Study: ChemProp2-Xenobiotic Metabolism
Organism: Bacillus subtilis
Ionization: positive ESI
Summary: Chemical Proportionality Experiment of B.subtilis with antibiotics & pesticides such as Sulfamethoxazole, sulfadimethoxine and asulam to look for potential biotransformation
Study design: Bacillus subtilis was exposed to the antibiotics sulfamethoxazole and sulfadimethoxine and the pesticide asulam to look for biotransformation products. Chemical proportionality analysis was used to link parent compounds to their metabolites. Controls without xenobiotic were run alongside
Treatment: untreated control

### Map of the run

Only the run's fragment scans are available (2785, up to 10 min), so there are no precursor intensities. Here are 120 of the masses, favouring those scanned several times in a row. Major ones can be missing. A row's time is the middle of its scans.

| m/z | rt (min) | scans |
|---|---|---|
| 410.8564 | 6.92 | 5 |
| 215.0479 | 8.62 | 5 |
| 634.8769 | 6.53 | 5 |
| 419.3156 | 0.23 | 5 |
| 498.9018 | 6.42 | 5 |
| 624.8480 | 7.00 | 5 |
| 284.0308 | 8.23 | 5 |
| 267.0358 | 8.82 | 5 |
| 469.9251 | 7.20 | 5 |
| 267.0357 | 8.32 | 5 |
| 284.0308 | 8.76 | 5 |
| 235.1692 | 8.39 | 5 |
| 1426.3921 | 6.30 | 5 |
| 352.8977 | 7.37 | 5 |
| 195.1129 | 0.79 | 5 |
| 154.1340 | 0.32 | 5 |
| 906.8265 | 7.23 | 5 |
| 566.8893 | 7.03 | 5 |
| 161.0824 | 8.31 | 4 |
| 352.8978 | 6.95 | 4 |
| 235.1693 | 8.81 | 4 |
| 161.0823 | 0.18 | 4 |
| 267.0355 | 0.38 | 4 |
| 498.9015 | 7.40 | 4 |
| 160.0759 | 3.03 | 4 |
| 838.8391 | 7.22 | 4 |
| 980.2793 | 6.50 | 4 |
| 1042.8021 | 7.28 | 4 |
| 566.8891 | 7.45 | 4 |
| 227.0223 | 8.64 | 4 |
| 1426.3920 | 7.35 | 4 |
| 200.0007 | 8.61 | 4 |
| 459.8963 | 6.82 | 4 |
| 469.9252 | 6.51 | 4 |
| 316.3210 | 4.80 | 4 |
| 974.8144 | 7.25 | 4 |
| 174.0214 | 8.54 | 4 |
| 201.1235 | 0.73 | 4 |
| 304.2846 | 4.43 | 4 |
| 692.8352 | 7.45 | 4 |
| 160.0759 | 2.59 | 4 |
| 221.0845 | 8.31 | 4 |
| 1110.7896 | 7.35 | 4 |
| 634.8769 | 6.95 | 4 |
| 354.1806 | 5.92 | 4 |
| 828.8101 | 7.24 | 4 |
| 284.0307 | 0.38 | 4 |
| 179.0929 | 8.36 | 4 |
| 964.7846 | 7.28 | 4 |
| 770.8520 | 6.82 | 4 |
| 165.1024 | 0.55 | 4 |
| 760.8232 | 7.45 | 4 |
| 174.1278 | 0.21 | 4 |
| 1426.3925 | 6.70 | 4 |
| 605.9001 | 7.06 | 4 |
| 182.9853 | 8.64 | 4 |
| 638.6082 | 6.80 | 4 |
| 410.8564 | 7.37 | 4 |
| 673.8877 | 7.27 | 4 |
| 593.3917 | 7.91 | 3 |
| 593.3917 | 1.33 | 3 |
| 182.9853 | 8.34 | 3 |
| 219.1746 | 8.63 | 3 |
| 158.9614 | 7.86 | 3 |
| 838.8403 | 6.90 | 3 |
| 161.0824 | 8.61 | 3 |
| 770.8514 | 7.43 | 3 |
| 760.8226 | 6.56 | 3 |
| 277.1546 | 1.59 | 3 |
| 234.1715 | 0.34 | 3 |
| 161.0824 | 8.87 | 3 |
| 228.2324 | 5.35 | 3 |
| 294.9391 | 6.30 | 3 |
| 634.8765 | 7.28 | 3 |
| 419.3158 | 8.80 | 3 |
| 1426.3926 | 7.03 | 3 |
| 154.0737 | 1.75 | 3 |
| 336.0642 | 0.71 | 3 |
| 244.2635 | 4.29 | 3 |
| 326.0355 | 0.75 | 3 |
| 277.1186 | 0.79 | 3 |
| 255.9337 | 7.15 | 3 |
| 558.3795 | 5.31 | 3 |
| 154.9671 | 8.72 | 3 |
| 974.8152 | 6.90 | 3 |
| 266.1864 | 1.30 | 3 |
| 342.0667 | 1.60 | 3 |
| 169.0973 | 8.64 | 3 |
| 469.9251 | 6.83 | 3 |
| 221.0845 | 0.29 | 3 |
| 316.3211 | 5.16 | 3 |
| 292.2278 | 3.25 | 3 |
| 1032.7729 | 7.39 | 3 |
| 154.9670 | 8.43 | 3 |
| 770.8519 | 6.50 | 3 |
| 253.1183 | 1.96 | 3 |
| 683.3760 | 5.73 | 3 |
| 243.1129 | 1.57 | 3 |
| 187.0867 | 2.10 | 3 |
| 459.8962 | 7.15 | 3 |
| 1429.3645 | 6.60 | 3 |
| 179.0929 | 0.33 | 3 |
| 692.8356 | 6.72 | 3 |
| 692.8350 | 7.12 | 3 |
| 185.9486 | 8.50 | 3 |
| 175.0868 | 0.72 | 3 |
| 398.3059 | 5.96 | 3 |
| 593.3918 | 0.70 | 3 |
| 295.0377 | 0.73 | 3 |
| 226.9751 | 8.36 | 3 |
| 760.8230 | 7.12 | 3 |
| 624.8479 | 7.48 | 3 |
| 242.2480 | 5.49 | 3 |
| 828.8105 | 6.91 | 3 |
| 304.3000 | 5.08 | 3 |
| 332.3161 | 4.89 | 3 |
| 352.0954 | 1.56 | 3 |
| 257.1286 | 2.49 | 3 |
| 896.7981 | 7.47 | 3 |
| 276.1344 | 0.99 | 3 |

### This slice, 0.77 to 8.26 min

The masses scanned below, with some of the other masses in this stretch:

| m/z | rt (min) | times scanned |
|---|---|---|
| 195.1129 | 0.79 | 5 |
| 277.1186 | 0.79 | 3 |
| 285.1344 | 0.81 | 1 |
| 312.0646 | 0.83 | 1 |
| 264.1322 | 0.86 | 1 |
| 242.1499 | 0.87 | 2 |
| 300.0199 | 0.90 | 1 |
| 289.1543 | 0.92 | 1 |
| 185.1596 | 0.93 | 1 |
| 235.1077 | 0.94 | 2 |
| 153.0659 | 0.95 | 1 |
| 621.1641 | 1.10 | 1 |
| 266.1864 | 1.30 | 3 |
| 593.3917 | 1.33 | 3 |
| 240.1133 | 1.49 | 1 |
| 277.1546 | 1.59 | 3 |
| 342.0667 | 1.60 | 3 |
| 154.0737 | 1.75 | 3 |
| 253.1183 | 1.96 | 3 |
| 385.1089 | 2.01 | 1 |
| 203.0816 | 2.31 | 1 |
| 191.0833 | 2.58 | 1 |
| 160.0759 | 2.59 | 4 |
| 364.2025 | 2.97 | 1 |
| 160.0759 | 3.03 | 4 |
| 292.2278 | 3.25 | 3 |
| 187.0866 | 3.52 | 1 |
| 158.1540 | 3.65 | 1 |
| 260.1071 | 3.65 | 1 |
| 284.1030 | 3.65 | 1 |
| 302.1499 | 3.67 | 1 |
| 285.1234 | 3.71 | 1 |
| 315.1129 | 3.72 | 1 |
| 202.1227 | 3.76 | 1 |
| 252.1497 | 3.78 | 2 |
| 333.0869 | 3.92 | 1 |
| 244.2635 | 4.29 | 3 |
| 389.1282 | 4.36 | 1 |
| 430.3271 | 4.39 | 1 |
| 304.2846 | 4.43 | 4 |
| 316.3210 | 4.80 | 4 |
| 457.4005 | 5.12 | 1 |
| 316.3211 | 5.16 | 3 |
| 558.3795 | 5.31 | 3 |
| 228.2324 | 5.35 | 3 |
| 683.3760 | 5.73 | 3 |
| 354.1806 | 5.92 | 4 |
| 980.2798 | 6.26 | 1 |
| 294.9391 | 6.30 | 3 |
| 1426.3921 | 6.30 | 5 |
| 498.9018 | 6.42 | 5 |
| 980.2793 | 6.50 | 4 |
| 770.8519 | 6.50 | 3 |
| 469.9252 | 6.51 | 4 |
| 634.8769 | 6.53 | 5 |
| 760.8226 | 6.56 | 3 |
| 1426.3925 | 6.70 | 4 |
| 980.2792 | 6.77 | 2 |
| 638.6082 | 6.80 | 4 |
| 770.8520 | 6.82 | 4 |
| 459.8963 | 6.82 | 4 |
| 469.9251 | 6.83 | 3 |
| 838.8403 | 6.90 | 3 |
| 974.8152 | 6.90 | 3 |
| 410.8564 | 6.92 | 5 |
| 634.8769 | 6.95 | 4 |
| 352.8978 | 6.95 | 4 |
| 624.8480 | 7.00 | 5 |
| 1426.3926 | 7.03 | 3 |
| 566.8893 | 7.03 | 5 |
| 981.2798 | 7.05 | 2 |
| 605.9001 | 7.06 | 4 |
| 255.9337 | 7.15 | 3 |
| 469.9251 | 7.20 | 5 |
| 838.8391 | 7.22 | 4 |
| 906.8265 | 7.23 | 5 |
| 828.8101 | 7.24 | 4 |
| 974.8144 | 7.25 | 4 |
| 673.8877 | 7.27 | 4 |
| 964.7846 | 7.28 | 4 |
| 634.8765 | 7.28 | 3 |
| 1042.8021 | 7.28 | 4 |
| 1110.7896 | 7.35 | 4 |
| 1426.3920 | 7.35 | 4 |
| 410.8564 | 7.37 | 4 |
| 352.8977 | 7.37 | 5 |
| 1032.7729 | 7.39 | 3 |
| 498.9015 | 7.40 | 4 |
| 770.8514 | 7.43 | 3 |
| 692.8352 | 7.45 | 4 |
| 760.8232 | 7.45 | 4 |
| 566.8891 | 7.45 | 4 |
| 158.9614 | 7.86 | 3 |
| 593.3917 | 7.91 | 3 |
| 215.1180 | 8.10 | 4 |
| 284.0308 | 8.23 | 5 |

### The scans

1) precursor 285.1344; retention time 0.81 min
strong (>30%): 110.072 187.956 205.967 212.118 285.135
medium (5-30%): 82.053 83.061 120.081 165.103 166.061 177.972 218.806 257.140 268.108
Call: Tentatively CYCLO(-HIS-PHE), O=C1NC(Cc2cnc[nH]2)C(=O)NC1Cc1ccccc1 or a related isomer (C15H16N4O2, [M+H]+). Estimated probability 0.67. Class: Carboxylic acids and derivatives.
Peak formulas, by exact mass:
m/z 83.061 C4H7N2+
m/z 110.072 C5H8N3+
m/z 120.081 C8H10N+
m/z 165.103 C9H13N2O+
m/z 166.061 C7H8N3O2+
m/z 212.118 C13H14N3+ (loss of C2H3NO2)
m/z 257.140 C14H17N4O+ (loss of CO)
m/z 268.108 C15H14N3O2+ (loss of NH3)
m/z 285.135 precursor

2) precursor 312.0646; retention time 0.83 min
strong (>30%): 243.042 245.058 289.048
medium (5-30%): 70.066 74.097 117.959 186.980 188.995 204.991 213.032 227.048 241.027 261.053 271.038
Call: Fragments with one fitting formula: 74.097 C4H12N+. Formula: undetermined. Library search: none.

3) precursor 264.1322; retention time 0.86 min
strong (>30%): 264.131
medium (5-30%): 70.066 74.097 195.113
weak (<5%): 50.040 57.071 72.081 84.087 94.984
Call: Tentatively CC(C)CC1NC(=O)C(CCC(N)=O)NC1=O or a related isomer (C11H19N3O3, [M+Na]+). This ion alone may not settle the call. Estimated probability 0.58.
Peak formulas, by exact mass:
m/z 57.071 C4H9+
m/z 70.066 C4H8N+
m/z 72.081 C4H10N+
m/z 74.097 C4H12N+
m/z 195.113 C10H15N2O2+ (loss of CH4NNaO)
m/z 264.131 precursor

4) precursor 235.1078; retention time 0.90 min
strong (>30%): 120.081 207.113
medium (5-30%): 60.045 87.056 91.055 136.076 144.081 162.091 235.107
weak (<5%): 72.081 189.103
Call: Tentatively CYCLO(-PHE-SER), O=C1NC(Cc2ccccc2)C(=O)NC1CO or a related isomer (C12H14N2O3, [M+H]+). Estimated probability 0.62.
Peak formulas, by exact mass:
m/z 60.045 C2H6NO+
m/z 72.081 C4H10N+
m/z 87.056 C3H7N2O+
m/z 91.055 C7H7+
m/z 120.081 C8H10N+
m/z 136.076 C8H10NO+ (loss of C4H5NO2)
m/z 144.081 C10H10N+ (loss of C2H5NO3)
m/z 162.091 C10H12NO+ (loss of C2H3NO2)
m/z 189.103 C11H13N2O+ (loss of CH2O2)
m/z 207.113 C11H15N2O2+ (loss of CO)
m/z 235.107 precursor

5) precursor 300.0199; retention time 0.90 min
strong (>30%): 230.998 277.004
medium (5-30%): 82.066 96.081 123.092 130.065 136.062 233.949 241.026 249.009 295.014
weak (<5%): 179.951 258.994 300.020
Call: Fragments with one fitting formula: 96.081 C6H10N+. Formula: undetermined. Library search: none.

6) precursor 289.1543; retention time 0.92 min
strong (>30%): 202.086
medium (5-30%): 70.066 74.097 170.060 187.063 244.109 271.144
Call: Candidate ion formulas, none certain: C16H21N2O3+, score 0.85. Top candidate: [M+H]+ of C16H20N2O3. If C16H21N2O3+: assigned product ions: 271.144 C16H19N2O2+, 202.086 C12H12NO2+, 170.060 C11H8NO+, 74.097 C4H12N+, 70.066 C4H8N+. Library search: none.

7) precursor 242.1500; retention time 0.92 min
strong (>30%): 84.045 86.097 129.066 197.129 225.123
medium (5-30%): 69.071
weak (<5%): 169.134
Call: Appears at about the same time as scan 3, and together they fit one molecule, C11H19N3O3, as [M+Na]+ there and [M+H]+ here. Tentatively CC(C)CC1NC(=O)C(CCC(N)=O)NC1=O or a related isomer (C11H19N3O3, [M+H]+). Estimated probability 0.64. Class: Carboxylic acids and derivatives.
Peak formulas, by exact mass:
m/z 69.071 C5H9+
m/z 84.045 C4H6NO+
m/z 86.097 C5H12N+
m/z 129.066 C5H9N2O2+
m/z 169.134 C9H17N2O+ (loss of C2H3NO2)
m/z 197.129 C10H17N2O2+ (loss of CH3NO)
m/z 225.123 C11H17N2O3+ (loss of NH3)

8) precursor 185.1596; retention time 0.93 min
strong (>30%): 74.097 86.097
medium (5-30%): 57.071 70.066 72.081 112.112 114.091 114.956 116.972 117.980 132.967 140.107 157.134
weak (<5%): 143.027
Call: Formula: undetermined. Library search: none.

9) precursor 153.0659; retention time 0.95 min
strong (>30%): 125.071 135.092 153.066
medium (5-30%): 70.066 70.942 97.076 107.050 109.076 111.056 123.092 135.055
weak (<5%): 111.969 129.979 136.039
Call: Composition C7H9N2O2+; not identified further. Estimated probability 0.96.
Peak formulas, by exact mass:
m/z 70.066 C4H8N+ (loss of C3HNO2)
m/z 97.076 C5H9N2+ (loss of C2O2)
m/z 109.076 C6H9N2+ (loss of CO2)
m/z 111.056 C5H7N2O+ (loss of C2H2O)
m/z 125.071 C6H9N2O+ (loss of CO)
m/z 135.055 C7H7N2O+ (loss of H2O)
m/z 136.039 C7H6NO2+ (loss of NH3)
m/z 153.066 precursor

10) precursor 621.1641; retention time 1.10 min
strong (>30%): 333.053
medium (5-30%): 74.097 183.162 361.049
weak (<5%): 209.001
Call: Fragments with one fitting formula: 74.097 C4H12N+. Candidate ion formulas, none certain: C33H30KN2O8+, score 0.25. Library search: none.

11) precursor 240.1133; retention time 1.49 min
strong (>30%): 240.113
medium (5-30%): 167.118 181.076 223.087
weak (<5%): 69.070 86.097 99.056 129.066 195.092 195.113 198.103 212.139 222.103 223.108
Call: C14H14N3O+; most likely C14H13N3O as [M+H]+. No structure assigned. Estimated probability 0.84.
Peak formulas, by exact mass:
m/z 69.070 C5H9+
m/z 99.056 C4H7N2O+
m/z 181.076 C12H9N2+ (loss of C2H5NO)
m/z 195.092 C13H11N2+ (loss of CH3NO)
m/z 198.103 C12H12N3+ (loss of C2H2O)
m/z 222.103 C14H12N3+ (loss of H2O)
m/z 223.087 C14H11N2O+ (loss of NH3)
m/z 240.113 precursor

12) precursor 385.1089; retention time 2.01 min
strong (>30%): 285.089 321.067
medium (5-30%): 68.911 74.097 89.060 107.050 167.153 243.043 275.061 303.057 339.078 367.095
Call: Fragments with one fitting formula: 107.050 C7H7O+, 89.060 C4H9O2+. Formula: undetermined. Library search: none.

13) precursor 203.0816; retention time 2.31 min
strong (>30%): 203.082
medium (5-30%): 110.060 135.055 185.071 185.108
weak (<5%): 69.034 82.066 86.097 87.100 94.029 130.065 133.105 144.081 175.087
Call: C11H11N2O2+; most likely C11H10N2O2 as [M+H]+. No structure assigned. Estimated probability 0.88.
Possible structures for C11H10N2O2 [M+H]+ (probability):
N-(2-methyl-3-pyridinyl)furan-2-carboxamide, Cc1ncccc1NC(=O)c1ccco1 0.10
N-(4-methyl-3-pyridinyl)furan-2-carboxamide, Cc1ccncc1NC(=O)c1ccco1 0.04
not listed 0.86
Peak formulas, by exact mass:
m/z 69.034 C4H5O+
m/z 82.066 C5H8N+
m/z 94.029 C5H4NO+
m/z 110.060 C6H8NO+ (loss of C5H3NO)
m/z 130.065 C9H8N+ (loss of C2H3NO2)
m/z 135.055 C7H7N2O+ (loss of C4H4O)
m/z 144.081 C10H10N+ (loss of CHNO2)
m/z 175.087 C10H11N2O+ (loss of CO)
m/z 185.071 C11H9N2O+ (loss of H2O)
m/z 203.082 precursor

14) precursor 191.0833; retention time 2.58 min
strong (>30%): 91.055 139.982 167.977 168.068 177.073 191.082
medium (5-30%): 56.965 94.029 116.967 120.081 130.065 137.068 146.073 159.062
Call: Fragments with one fitting formula: 130.065 C9H8N+, 120.081 C8H10N+, 94.029 C5H4NO+, 91.055 C7H7+. Commonly read as 91.055 (benzyl or tropylium), though other structures fit. Formula: undetermined. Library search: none.

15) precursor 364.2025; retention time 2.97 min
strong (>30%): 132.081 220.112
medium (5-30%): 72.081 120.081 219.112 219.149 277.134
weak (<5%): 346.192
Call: C22H26N3O2+; most likely C22H25N3O2 as [M+H]+. No structure assigned. Estimated probability 0.86.
Peak formulas, by exact mass:
m/z 72.081 C4H10N+
m/z 120.081 C8H10N+
m/z 132.081 C9H10N+
m/z 219.112 C12H15N2O2+
m/z 219.149 C13H19N2O+
m/z 220.112 C16H14N+
m/z 277.134 C18H17N2O+ (loss of C4H9NO)
m/z 346.192 C22H24N3O+ (loss of H2O)

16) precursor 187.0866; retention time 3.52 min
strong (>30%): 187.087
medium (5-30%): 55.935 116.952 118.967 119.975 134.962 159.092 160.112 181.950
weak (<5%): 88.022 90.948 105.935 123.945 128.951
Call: Ion formula probably C11H11N2O+. This ion alone may not settle the call.

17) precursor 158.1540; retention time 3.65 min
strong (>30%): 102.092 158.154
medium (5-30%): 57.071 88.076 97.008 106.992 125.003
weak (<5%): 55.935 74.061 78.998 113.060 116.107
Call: C9H20NO+; most likely C9H19NO as [M+H]+. No structure assigned. Estimated probability 0.92.
Peak formulas, by exact mass:
m/z 57.071 C4H9+
m/z 74.061 C3H8NO+ (loss of C6H12)
m/z 88.076 C4H10NO+ (loss of C5H10)
m/z 102.092 C5H12NO+ (loss of C4H8)
m/z 116.107 C6H14NO+ (loss of C3H6)
m/z 158.154 precursor

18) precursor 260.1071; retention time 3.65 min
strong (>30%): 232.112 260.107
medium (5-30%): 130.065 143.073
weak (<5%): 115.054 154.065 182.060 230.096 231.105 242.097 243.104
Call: C18H14NO+; most likely C18H13NO as [M+H]+. No structure assigned. Estimated probability 0.95.
Peak formulas, by exact mass:
m/z 115.054 C9H7+
m/z 130.065 C9H8N+
m/z 143.073 C10H9N+•
m/z 154.065 C11H8N+
m/z 182.060 C12H8NO+ (loss of C6H6)
m/z 232.112 C17H14N+ (loss of CO)
m/z 242.097 C18H12N+ (loss of H2O)
m/z 260.107 precursor

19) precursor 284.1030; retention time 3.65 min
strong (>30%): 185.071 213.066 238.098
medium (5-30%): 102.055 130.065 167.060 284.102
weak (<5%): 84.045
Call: C15H14N3O3+; most likely C15H13N3O3 as [M+H]+. No structure assigned. Estimated probability 1.00.
Possible structures for C15H13N3O3 [M+H]+ (probability):
2-(9H-pyrido[3,4-b]indole-3-carbonylamino)propanoic acid, CC(NC(=O)c1cc2c(cn1)[nH]c1ccccc12)C(=O)O 0.29
CC(NC(=O)c1nccc2c1[nH]c1ccccc12)C(=O)O (in silico) 0.15
not listed 0.56
Peak formulas, by exact mass:
m/z 84.045 C4H6NO+
m/z 102.055 C4H8NO2+
m/z 130.065 C9H8N+
m/z 167.060 C11H7N2+
m/z 185.071 C11H9N2O+ (loss of C4H5NO2)
m/z 213.066 C12H9N2O2+ (loss of C3H5NO)
m/z 238.098 C14H12N3O+ (loss of CH2O2)
m/z 284.102 precursor

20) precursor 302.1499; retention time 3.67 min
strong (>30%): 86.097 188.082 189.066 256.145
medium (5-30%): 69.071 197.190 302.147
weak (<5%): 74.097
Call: C16H20N3O3+; most likely C16H19N3O3 as [M+H]+. No structure assigned. Estimated probability 0.96. Class: Carboxylic acids and derivatives.
Possible structures for C16H19N3O3 [M+H]+ (probability):
CCC(C)C(NC(=O)c1cc(-c2ccccc2)n[nH]1)C(=O)O 0.14
CCC(C)C(NC(=O)c1cnc(-c2ccccc2)[nH]1)C(=O)O (in silico) 0.04
not listed 0.82
Peak formulas, by exact mass:
m/z 69.071 C5H9+
m/z 74.097 C4H12N+
m/z 86.097 C5H12N+
m/z 188.082 C10H10N3O+
m/z 189.066 C10H9N2O2+
m/z 256.145 C15H18N3O+ (loss of CH2O2)

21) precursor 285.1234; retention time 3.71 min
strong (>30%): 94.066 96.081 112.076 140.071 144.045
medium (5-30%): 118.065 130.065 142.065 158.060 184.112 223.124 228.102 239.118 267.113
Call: C16H17N2O3+; most likely C16H16N2O3 as [M+H]+. No structure assigned. Estimated probability 0.88.
Peak formulas, by exact mass:
m/z 94.066 C6H8N+
m/z 96.081 C6H10N+
m/z 112.076 C6H10NO+
m/z 118.065 C8H8N+
m/z 130.065 C9H8N+
m/z 140.071 C7H10NO2+
m/z 142.065 C10H8N+
m/z 144.045 C9H6NO+
m/z 158.060 C10H8NO+
m/z 184.112 C13H14N+
m/z 223.124 C15H15N2+ (loss of CH2O3)
m/z 228.102 C14H14NO2+ (loss of C2H3NO)
m/z 239.118 C15H15N2O+ (loss of CH2O2)
m/z 267.113 C16H15N2O2+ (loss of H2O)

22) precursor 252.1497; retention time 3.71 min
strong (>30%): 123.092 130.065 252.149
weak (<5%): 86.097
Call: C16H18N3+; most likely C16H17N3 as [M+H]+. No structure assigned. Estimated probability 0.99.
Peak formulas, by exact mass:
m/z 86.097 C5H12N+
m/z 123.092 C7H11N2+
m/z 130.065 C9H8N+
m/z 252.149 precursor

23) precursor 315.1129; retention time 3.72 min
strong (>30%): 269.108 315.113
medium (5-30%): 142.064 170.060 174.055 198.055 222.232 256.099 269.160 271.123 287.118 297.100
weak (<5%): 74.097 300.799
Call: C20H15N2O2+; most likely C20H14N2O2 as [M+H]+. No structure assigned. Estimated probability 0.76.
Possible structures for C20H14N2O2 [M+H]+ (probability):
3,4-bis(1H-indol-3-yl)-2H-furan-5-one, O=C1OCC(c2c[nH]c3ccccc23)=C1c1c[nH]c2ccccc12 0.28
2,4-bis(1H-indol-2-yl)-2H-furan-5-one, O=C1OC(c2cc3ccccc3[nH]2)C=C1c1cc2ccccc2[nH]1 0.05
O=C1OC(c2c[nH]c3ccccc23)C=C1c1c[nH]c2ccccc12 (in silico) 0.04
not listed 0.63
Peak formulas, by exact mass:
m/z 170.060 C11H8NO+
m/z 174.055 C10H8NO2+
m/z 198.055 C12H8NO2+
m/z 269.108 C19H13N2+ (loss of CH2O2)
m/z 271.123 C19H15N2+ (loss of CO2)
m/z 287.118 C19H15N2O+ (loss of CO)
m/z 315.113 precursor

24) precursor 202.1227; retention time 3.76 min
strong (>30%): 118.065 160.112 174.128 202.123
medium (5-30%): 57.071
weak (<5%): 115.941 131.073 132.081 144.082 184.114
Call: C13H16NO+; most likely C13H15NO as [M+H]+. No structure assigned. Estimated probability 0.76.
Peak formulas, by exact mass:
m/z 57.071 C4H9+
m/z 118.065 C8H8N+ (loss of C5H8O)
m/z 132.081 C9H10N+ (loss of C4H6O)
m/z 144.082 C10H10N+ (loss of C3H6O)
m/z 160.112 C11H14N+ (loss of C2H2O)
m/z 174.128 C12H16N+ (loss of CO)
m/z 202.123 precursor

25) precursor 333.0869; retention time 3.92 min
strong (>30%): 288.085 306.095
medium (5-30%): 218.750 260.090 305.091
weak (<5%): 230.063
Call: Composition C19H13N2O4+; not identified further. A better scan would help confirm this. Much of the strong signal is not assigned to this ion.

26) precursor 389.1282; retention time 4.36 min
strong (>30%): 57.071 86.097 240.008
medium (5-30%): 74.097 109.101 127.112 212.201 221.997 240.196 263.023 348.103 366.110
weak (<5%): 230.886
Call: Fragments with one fitting formula: 127.112 C8H15O+, 109.101 C8H13+, 86.097 C5H12N+, 74.097 C4H12N+. Commonly read as 86.097 (leucine or isoleucine immonium), though other structures fit. Formula: undetermined. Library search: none.

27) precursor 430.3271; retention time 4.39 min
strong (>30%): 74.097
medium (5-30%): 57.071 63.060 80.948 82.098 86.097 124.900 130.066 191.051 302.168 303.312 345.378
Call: Fragments with one fitting formula: 130.066 C9H8N+, 86.097 C5H12N+. Formula: undetermined. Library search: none.

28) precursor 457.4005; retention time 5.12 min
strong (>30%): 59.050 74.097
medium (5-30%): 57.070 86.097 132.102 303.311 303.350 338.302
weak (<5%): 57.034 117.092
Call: Fragments with one fitting formula: 132.102 C6H14NO2+, 57.070 C4H9+. Formula: undetermined. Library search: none.

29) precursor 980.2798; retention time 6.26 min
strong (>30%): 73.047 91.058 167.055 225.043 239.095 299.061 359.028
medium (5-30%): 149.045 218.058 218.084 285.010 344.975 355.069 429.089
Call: Likely siloxane background ion. Estimated probability 0.95.

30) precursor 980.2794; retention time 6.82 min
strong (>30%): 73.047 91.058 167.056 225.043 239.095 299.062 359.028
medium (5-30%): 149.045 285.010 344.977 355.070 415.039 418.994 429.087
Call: Likely siloxane background ion. Estimated probability 0.95.

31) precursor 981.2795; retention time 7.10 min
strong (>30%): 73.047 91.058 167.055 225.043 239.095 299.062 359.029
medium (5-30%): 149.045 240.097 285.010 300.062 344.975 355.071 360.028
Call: Likely siloxane background ion. Estimated probability 0.95.

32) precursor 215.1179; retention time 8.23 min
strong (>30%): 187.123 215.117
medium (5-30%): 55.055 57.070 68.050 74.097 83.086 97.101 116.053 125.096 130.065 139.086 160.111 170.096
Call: Mass differences fit CO to 187.123, CH3NO to 170.096. Candidate ion formulas, none certain: C13H15N2O+, score 0.90. Top candidate: [M+H]+ of C13H14N2O. If C13H15N2O+: peaks explained: 187.123 C12H15N2+, 170.096 C12H12N+, 160.111 C11H14N+, 139.086 C7H11N2O+, 130.065 C9H8N+, 83.086 C6H11+, 68.050 C4H6N+, 57.070 C4H9+, 55.055 C4H7+. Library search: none.

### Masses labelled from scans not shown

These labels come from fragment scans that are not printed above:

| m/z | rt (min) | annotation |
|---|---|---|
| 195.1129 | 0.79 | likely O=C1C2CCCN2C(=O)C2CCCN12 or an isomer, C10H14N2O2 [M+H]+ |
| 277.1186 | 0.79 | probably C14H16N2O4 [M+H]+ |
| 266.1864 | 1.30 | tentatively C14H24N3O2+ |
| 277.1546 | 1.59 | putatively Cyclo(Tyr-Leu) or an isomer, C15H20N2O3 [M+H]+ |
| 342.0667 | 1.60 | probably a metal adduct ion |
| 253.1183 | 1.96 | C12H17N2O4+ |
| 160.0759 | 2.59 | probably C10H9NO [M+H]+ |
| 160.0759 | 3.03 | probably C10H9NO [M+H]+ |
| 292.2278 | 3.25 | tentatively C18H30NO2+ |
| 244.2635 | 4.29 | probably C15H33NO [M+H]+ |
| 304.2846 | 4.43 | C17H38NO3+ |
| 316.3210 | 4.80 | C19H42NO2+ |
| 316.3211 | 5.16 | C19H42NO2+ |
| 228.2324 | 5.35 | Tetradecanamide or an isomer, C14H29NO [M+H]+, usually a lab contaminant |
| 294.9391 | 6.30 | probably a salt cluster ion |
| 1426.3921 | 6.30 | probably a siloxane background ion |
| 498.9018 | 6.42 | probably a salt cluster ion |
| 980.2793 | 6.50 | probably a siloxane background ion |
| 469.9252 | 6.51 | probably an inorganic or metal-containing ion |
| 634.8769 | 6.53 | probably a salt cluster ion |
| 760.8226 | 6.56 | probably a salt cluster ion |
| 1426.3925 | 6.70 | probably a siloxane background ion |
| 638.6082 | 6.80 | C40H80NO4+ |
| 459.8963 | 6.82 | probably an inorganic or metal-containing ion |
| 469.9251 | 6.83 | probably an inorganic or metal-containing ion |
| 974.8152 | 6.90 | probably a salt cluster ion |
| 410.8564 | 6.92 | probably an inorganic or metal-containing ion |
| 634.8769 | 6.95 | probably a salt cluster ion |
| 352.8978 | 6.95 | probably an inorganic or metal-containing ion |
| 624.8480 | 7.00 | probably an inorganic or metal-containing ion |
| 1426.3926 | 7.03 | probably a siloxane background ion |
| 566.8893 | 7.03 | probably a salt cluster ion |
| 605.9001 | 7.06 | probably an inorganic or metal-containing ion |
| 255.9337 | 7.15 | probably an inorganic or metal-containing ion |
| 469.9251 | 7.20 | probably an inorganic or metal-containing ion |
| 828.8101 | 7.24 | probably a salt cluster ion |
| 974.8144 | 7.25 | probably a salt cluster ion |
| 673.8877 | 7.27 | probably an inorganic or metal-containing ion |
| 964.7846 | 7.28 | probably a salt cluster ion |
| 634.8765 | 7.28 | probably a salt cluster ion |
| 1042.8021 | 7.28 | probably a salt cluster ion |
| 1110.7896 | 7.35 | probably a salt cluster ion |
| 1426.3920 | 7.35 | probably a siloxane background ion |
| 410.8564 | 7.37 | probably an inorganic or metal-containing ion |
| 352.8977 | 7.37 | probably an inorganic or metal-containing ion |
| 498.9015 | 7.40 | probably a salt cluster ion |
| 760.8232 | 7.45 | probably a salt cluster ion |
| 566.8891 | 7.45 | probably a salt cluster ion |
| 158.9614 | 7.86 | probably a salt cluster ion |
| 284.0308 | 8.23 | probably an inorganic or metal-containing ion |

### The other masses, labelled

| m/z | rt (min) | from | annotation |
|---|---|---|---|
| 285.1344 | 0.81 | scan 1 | tentatively CYCLO(-HIS-PHE) or an isomer, C15H16N4O2 [M+H]+ |
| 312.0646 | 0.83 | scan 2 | not assigned |
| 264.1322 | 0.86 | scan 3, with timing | probably [M+Na]+ of the molecule that gives 242.1499 (tentatively CC(C)CC1NC(=O)C(CCC(N)=O)NC1=O or an isomer) |
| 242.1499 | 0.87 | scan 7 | tentatively CC(C)CC1NC(=O)C(CCC(N)=O)NC1=O or an isomer, C11H19N3O3 [M+H]+ |
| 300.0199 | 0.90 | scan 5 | not assigned |
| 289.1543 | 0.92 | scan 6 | not assigned |
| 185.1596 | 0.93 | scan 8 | not assigned |
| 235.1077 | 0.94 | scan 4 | tentatively CYCLO(-PHE-SER) or an isomer, C12H14N2O3 [M+H]+ |
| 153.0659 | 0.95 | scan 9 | C7H9N2O2+ |
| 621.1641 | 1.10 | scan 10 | not assigned |
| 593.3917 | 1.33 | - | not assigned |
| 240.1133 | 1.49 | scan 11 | probably C14H13N3O [M+H]+ |
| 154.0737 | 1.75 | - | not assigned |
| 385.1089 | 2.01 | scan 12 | not assigned |
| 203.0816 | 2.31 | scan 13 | probably C11H10N2O2 [M+H]+ |
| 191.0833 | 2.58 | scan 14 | not assigned |
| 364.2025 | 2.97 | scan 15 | probably C22H25N3O2 [M+H]+ |
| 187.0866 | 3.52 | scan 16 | tentatively C11H11N2O+ |
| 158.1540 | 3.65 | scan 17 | probably C9H19NO [M+H]+ |
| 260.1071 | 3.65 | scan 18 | probably C18H13NO [M+H]+ |
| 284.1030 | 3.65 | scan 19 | probably C15H13N3O3 [M+H]+ |
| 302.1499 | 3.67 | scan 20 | probably C16H19N3O3 [M+H]+ |
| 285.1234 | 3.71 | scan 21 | probably C16H16N2O3 [M+H]+ |
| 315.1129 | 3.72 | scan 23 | probably C20H14N2O2 [M+H]+ |
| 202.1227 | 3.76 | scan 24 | probably C13H15NO [M+H]+ |
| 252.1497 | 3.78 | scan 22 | probably C16H17N3 [M+H]+ |
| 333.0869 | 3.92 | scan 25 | probably C19H13N2O4+ (the spectrum may be mixed) |
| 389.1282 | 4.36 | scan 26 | not assigned |
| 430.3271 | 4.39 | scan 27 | not assigned |
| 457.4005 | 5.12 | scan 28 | not assigned |
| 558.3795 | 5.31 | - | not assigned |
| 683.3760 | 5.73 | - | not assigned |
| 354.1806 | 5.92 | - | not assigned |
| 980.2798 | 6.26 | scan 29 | probably a siloxane background ion |
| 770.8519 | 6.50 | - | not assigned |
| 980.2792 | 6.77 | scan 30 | probably a siloxane background ion |
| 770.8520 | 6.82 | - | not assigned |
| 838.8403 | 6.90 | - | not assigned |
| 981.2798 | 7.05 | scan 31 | probably a siloxane background ion |
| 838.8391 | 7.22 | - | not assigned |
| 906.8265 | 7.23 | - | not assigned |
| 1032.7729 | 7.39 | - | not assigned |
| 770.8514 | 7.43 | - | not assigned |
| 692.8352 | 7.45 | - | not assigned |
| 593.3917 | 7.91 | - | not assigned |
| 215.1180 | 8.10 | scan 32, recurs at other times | not assigned (perhaps background, or a peak's tail) |

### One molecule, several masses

- At 0.87 min, 2 masses probably come from one molecule, tentatively CC(C)CC1NC(=O)C(CCC(N)=O)NC1=O or an isomer (C11H19N3O3): 242.1499 [M+H]+ and 264.1322 [M+Na]+.